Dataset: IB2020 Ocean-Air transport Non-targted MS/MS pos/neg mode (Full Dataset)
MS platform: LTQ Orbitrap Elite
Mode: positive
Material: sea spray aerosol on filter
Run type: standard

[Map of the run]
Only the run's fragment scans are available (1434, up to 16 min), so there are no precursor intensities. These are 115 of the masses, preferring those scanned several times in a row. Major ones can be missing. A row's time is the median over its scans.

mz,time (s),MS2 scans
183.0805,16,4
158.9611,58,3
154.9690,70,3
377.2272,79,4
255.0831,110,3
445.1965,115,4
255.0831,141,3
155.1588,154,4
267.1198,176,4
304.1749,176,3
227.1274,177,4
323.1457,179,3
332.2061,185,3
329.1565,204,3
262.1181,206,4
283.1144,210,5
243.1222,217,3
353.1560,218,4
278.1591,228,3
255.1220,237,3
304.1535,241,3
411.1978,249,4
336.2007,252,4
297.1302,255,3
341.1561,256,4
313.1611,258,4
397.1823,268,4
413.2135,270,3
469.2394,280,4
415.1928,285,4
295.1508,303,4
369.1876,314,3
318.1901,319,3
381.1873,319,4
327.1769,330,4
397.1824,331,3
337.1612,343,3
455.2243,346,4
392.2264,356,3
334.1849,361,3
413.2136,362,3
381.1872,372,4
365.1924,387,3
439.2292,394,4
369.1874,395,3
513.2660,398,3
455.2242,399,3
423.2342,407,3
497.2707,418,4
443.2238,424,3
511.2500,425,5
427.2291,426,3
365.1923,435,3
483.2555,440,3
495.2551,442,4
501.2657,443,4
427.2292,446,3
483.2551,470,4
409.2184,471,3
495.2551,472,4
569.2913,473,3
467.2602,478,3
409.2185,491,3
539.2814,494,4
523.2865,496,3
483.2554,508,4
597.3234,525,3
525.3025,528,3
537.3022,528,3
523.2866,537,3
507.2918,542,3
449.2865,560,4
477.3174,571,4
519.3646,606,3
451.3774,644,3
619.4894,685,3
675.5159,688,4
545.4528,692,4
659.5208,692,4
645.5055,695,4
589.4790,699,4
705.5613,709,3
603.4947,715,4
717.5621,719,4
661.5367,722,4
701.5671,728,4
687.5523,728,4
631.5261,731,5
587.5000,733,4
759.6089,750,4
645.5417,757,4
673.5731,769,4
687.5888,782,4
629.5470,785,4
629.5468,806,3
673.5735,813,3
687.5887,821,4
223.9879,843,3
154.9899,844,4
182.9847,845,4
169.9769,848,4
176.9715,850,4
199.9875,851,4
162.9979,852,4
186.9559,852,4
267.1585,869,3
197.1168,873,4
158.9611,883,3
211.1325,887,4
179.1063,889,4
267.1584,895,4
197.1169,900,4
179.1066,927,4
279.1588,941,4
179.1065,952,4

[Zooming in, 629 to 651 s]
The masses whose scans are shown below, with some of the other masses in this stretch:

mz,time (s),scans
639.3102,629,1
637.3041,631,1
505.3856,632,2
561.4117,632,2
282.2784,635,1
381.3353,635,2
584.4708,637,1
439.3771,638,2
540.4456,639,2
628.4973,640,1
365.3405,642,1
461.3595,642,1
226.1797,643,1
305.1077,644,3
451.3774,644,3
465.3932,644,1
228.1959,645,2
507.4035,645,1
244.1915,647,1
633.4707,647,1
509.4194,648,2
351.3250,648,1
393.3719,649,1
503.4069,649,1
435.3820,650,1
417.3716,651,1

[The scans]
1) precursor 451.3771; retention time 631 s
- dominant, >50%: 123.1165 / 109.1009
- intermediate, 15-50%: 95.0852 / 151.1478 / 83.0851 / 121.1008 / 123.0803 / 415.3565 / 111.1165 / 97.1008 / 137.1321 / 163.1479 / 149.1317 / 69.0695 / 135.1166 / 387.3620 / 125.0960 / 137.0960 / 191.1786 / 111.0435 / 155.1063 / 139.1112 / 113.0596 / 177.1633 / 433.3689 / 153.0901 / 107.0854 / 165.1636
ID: Assigned ions: 151.1478 C11H19+, 123.1165 C9H15+, 121.1008 C9H13+, 109.1009 C8H13+, 95.0852 C7H11+, 83.0851 C6H11+. Composition C28H51O4+; not identified further. (p = 0.99)

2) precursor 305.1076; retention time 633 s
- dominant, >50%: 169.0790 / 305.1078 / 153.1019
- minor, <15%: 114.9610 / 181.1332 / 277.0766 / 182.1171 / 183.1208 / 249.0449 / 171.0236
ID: Best structure, with high confidence: diazinon, CCOP(=S)(OCC)Oc1cc(C)nc(C(C)C)n1 (C12H21N2O3PS, [M+H]+). (p = 0.93).
Chance of each structure for C12H21N2O3PS [M+H]+: diazinon, CCOP(=S)(OCC)Oc1cc(C)nc(C(C)C)n1: 0.93; none of these: 0.07

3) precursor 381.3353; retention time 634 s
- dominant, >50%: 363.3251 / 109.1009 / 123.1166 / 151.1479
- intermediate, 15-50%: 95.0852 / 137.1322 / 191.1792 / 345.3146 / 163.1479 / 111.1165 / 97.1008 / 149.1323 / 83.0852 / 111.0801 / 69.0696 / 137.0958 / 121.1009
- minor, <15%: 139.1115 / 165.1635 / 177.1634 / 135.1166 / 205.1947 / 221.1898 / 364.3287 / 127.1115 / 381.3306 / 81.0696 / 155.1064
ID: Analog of FA 22:1; mass difference +42.0106, +C2H2O. Likely C24H44O3, observed as [M+H]+. The link is tentative.

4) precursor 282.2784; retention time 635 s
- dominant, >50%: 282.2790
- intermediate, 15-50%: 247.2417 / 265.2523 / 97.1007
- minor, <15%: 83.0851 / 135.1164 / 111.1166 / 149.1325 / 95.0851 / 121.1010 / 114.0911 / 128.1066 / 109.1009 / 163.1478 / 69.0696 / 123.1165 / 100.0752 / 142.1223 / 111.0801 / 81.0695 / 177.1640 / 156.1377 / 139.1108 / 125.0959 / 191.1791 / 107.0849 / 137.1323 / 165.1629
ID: Fragments: 265.2523 C18H33O+, 247.2417 C18H31+, 135.1164 C10H15+, 111.1166 C8H15+, 97.1007 C7H13+, 83.0851 C6H11+. A weak lead: FA 18:1 amide, C18H35NO, [M+H]+. (p = 0.51)

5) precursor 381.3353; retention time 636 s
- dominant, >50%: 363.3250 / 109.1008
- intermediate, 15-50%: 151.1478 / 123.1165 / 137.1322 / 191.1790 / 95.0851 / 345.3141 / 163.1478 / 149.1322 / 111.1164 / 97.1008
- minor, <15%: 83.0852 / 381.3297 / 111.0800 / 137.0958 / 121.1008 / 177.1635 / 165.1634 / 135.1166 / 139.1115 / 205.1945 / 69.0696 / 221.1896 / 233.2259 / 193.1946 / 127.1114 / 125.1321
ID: Assigned product ions: 363.3250 C24H43O2+, 151.1478 C11H19+, 109.1008 C8H13+. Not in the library, but it fragments like FA 22:1 offset by +42.0106 = +C2H2O. Formula C24H44O3, [M+H]+. The link is tentative.

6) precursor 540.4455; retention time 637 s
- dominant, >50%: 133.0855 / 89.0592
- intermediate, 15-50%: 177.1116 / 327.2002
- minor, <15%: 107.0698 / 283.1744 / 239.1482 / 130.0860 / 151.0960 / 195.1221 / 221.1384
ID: Fragment formulas: 327.2002 C14H31O8+, 283.1744 C12H27O7+, 239.1482 C10H23O6+, 107.0698 C4H11O3+. [M+NH4]+ of C28H58O8; a weak lead is CCCCCCCCCCCCCCOCCOCCOCCOCCOCCOCCOCCO or something close to it. (p = 0.59)

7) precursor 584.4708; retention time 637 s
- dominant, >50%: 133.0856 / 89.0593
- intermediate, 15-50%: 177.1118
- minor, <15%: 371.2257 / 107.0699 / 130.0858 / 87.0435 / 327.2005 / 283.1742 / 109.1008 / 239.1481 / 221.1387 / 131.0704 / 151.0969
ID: [M+NH4]+ of C30H62O9; a weak lead is CCCCCCCCCCCCCCOCCOCCOCCOCCOCCOCCOCCOCCO or something close to it. (p = 0.59)

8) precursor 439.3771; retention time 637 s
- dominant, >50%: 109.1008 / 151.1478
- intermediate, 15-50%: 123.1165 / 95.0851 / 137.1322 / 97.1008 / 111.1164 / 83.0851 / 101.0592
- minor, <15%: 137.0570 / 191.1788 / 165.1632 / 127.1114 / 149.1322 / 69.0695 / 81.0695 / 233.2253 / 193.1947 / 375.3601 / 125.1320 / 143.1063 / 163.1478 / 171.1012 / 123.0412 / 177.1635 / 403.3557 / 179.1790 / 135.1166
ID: Ion C27H51O4+, likely [M+H]+ of C27H50O4; structure open. (p = 0.81)

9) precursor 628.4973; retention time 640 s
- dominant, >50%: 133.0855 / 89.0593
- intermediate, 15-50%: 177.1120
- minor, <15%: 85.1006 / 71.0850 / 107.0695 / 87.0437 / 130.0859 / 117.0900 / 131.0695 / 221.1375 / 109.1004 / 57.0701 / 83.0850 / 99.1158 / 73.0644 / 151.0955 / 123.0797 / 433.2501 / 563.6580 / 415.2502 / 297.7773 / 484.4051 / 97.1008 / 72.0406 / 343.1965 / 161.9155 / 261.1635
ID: Fragments: 133.0855 C6H13O3+, 89.0593 C4H9O2+. Composition C32H70NO10+; not identified further. (p = 0.99) Class: Organooxygen compounds.

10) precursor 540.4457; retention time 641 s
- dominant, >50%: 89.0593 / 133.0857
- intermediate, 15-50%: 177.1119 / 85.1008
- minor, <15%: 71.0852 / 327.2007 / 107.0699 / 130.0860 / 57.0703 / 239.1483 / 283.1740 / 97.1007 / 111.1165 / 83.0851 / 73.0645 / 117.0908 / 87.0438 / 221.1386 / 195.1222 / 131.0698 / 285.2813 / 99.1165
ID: Fragment formulas: 85.1008 C6H13+, 71.0852 C5H11+. [M+NH4]+ of C28H58O8; a weak lead is CCCCCCCCCCCCCCOCCOCCOCCOCCOCCOCCOCCO or something close to it. (p = 0.58) Class: Organooxygen compounds.

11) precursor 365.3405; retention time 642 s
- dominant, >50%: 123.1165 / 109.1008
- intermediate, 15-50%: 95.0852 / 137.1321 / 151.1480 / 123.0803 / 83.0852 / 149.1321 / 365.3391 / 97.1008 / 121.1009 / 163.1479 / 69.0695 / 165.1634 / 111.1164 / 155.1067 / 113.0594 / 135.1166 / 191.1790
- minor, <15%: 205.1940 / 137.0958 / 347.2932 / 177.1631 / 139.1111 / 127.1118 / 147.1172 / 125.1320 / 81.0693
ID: Fragment formulas: 137.1321 C10H17+, 123.1165 C9H15+, 109.1008 C8H13+, 95.0852 C7H11+. Ion C24H45O2+, likely [M+H]+ of C24H44O2; structure open. (p = 0.78)

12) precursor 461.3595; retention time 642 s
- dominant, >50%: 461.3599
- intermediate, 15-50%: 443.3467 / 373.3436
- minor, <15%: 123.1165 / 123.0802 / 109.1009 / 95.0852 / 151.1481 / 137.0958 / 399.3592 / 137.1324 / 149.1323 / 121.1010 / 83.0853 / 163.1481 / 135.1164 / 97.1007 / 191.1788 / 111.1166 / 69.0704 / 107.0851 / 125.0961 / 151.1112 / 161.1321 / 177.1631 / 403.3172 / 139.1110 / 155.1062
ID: Appears at about the same time as scan 8, and together they fit one molecule, C27H50O4, as [M+H]+ there and [M+Na]+ here. Going by this scan only: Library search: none. Ranked ion formulas (unconfirmed): C24H49N2O6+ 0.25. Mass differences fit H2O to 443.3467. Fragments with one fitting formula: 151.1481 C11H19+, 137.1324 C10H17+, 123.1165 C9H15+, 109.1009 C8H13+, 95.0852 C7H11+.

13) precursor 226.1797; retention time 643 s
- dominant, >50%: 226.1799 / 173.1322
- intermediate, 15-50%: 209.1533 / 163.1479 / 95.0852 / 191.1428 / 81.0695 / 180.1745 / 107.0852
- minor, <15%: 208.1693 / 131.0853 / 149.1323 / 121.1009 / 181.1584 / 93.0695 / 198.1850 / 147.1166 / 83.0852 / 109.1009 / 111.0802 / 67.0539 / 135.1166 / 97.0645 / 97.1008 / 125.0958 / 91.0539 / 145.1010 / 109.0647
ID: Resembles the [M+H-H2O]+ spectrum of Brassylic acid (O=C(O)CCCCCCCCCCCC(=O)O, m/z 227.1642); the precursor differs by +HN -O. That gives C13H24NO2+. The scaffold is a hypothesis.

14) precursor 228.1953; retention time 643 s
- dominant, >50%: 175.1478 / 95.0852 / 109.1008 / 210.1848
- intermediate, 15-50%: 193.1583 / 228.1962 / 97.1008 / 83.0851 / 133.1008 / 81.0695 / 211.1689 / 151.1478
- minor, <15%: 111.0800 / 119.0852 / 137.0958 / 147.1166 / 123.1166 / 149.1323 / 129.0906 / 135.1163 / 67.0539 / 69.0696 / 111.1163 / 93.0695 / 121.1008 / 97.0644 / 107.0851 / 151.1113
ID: Composition C13H26NO2+; not identified further. (p = 1.00)

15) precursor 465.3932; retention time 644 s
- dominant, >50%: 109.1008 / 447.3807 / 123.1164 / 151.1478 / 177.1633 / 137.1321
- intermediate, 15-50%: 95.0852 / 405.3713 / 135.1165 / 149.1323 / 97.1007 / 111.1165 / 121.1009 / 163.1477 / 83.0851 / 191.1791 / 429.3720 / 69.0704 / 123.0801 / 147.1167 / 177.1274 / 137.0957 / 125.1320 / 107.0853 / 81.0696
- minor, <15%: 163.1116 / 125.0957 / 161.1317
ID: Tentative composition C29H53O4+. (p = 0.79)

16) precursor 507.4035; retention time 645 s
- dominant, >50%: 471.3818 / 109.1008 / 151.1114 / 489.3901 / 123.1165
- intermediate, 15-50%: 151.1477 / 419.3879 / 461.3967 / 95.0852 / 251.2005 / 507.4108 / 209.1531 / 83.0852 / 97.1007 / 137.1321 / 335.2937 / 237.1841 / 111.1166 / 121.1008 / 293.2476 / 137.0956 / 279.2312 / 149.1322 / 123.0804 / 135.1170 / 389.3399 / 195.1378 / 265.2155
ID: Ion C31H55O5+, likely [M+H]+ of C31H54O5; structure open. (p = 0.84)

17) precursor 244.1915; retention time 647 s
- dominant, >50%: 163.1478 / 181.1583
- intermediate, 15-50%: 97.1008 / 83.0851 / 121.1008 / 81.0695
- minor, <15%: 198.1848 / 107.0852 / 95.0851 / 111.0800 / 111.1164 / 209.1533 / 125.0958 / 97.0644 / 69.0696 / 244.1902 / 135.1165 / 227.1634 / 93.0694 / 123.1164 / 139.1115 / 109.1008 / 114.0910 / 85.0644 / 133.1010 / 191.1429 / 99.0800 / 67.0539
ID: Composition C13H26NO3+; not identified further. (p = 1.00)

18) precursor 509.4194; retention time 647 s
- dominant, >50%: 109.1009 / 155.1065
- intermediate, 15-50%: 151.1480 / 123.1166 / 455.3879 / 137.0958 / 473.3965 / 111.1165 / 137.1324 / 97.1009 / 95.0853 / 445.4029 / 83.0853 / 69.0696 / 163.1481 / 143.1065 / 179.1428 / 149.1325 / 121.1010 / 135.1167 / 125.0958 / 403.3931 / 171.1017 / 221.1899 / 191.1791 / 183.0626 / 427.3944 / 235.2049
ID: Fragment formulas: 155.1065 C9H15O2+, 151.1480 C11H19+, 109.1009 C8H13+. Tentative composition C31H57O5+. (p = 0.65)

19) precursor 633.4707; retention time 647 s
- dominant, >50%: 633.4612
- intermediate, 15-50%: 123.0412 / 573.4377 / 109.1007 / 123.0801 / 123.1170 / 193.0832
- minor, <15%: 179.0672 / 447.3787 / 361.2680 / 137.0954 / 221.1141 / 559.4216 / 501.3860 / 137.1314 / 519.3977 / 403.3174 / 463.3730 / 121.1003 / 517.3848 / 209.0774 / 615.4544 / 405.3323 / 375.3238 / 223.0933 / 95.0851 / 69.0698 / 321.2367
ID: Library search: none. Formula: undetermined. Fragments with one fitting formula: 123.1170 C9H15+, 109.1007 C8H13+, 95.0851 C7H11+, 69.0698 C5H9+.

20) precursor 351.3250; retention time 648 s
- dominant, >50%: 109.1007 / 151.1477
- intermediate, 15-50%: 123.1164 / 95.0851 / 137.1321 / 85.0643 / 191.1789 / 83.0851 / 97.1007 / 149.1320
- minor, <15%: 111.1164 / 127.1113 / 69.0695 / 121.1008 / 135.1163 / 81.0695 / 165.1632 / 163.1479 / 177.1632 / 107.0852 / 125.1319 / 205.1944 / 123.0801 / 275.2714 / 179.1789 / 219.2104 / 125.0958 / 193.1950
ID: Peaks explained: 151.1477 C11H19+, 123.1164 C9H15+, 109.1007 C8H13+. Ion C23H43O2+, likely [M+H]+ of C23H42O2; structure open. (p = 0.77)

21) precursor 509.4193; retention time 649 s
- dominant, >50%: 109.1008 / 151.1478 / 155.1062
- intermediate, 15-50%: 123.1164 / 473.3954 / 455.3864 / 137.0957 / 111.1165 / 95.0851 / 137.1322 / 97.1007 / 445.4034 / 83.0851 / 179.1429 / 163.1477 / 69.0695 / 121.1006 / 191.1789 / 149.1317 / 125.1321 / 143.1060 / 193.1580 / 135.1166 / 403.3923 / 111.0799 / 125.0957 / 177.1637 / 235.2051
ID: Assigned ions: 155.1062 C9H15O2+, 151.1478 C11H19+, 109.1008 C8H13+. Tentative composition C31H57O5+. (p = 0.65)

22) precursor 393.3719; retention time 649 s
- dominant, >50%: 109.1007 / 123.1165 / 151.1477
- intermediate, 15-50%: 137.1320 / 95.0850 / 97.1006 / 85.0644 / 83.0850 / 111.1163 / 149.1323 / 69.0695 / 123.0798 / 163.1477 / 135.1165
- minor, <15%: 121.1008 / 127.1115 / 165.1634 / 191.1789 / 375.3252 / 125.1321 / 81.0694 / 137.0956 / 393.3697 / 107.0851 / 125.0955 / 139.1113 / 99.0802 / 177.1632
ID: Peaks explained: 151.1477 C11H19+, 137.1320 C10H17+, 123.1165 C9H15+, 109.1007 C8H13+, 97.1006 C7H13+, 95.0850 C7H11+. Tentative composition C26H49O2+. (p = 0.56)

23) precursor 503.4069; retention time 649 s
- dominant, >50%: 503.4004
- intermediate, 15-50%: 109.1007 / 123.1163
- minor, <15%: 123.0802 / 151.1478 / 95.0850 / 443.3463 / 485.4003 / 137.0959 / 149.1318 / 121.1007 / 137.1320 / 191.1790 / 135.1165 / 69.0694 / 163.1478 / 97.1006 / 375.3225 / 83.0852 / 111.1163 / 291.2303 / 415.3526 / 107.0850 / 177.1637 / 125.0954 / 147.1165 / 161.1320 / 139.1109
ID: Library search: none. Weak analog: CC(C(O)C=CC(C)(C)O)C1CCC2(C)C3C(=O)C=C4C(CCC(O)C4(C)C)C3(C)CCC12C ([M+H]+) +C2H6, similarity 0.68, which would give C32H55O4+. Ranked ion formulas (unconfirmed): C32H55O4+ 0.65. Top candidate: [M+H]+ of C32H54O4. If C32H55O4+: peaks explained: 151.1478 C11H19+, 123.1163 C9H15+, 109.1007 C8H13+, 95.0850 C7H11+.

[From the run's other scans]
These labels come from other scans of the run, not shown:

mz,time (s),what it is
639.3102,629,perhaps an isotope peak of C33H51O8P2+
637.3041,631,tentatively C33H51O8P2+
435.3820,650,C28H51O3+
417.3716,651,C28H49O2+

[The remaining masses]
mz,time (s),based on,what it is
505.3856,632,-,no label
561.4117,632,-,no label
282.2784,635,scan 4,"tentatively FA 18:1 amide, C18H35NO [M+H]+, usually a lab contaminant"
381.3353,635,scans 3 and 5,probably C24H44O3 [M+H]+
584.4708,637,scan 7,"tentatively CCCCCCCCCCCCCCOCCOCCOCCOCCOCCOCCOCCOCCO or an isomer, C30H62O9 [M+NH4]+, usually a lab contaminant"
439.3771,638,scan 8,probably C27H50O4 [M+H]+
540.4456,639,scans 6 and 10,"tentatively CCCCCCCCCCCCCCOCCOCCOCCOCCOCCOCCOCCO or an isomer, C28H58O8 [M+NH4]+, usually a lab contaminant"
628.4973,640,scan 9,C32H70NO10+
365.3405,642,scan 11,probably C24H44O2 [M+H]+
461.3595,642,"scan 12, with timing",probably [M+Na]+ of the molecule that gives 439.3771 (C27H50O4)
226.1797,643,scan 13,C13H24NO2+
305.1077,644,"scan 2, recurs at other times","diazinon, C12H21N2O3PS [M+H]+ (perhaps background, or a peak's tail)"
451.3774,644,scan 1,C28H51O4+
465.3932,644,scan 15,tentatively C29H53O4+
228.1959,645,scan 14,C13H26NO2+
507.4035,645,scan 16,probably C31H54O5 [M+H]+
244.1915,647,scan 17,C13H26NO3+
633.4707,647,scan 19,no label
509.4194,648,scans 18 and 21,tentatively C31H57O5+
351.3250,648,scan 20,probably C23H42O2 [M+H]+
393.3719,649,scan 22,tentatively C26H49O2+
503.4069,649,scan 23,no label

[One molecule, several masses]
- At 638 s, 2 masses probably come from one molecule, C27H50O4: 439.3771 [M+H]+ and 461.3595 [M+Na]+.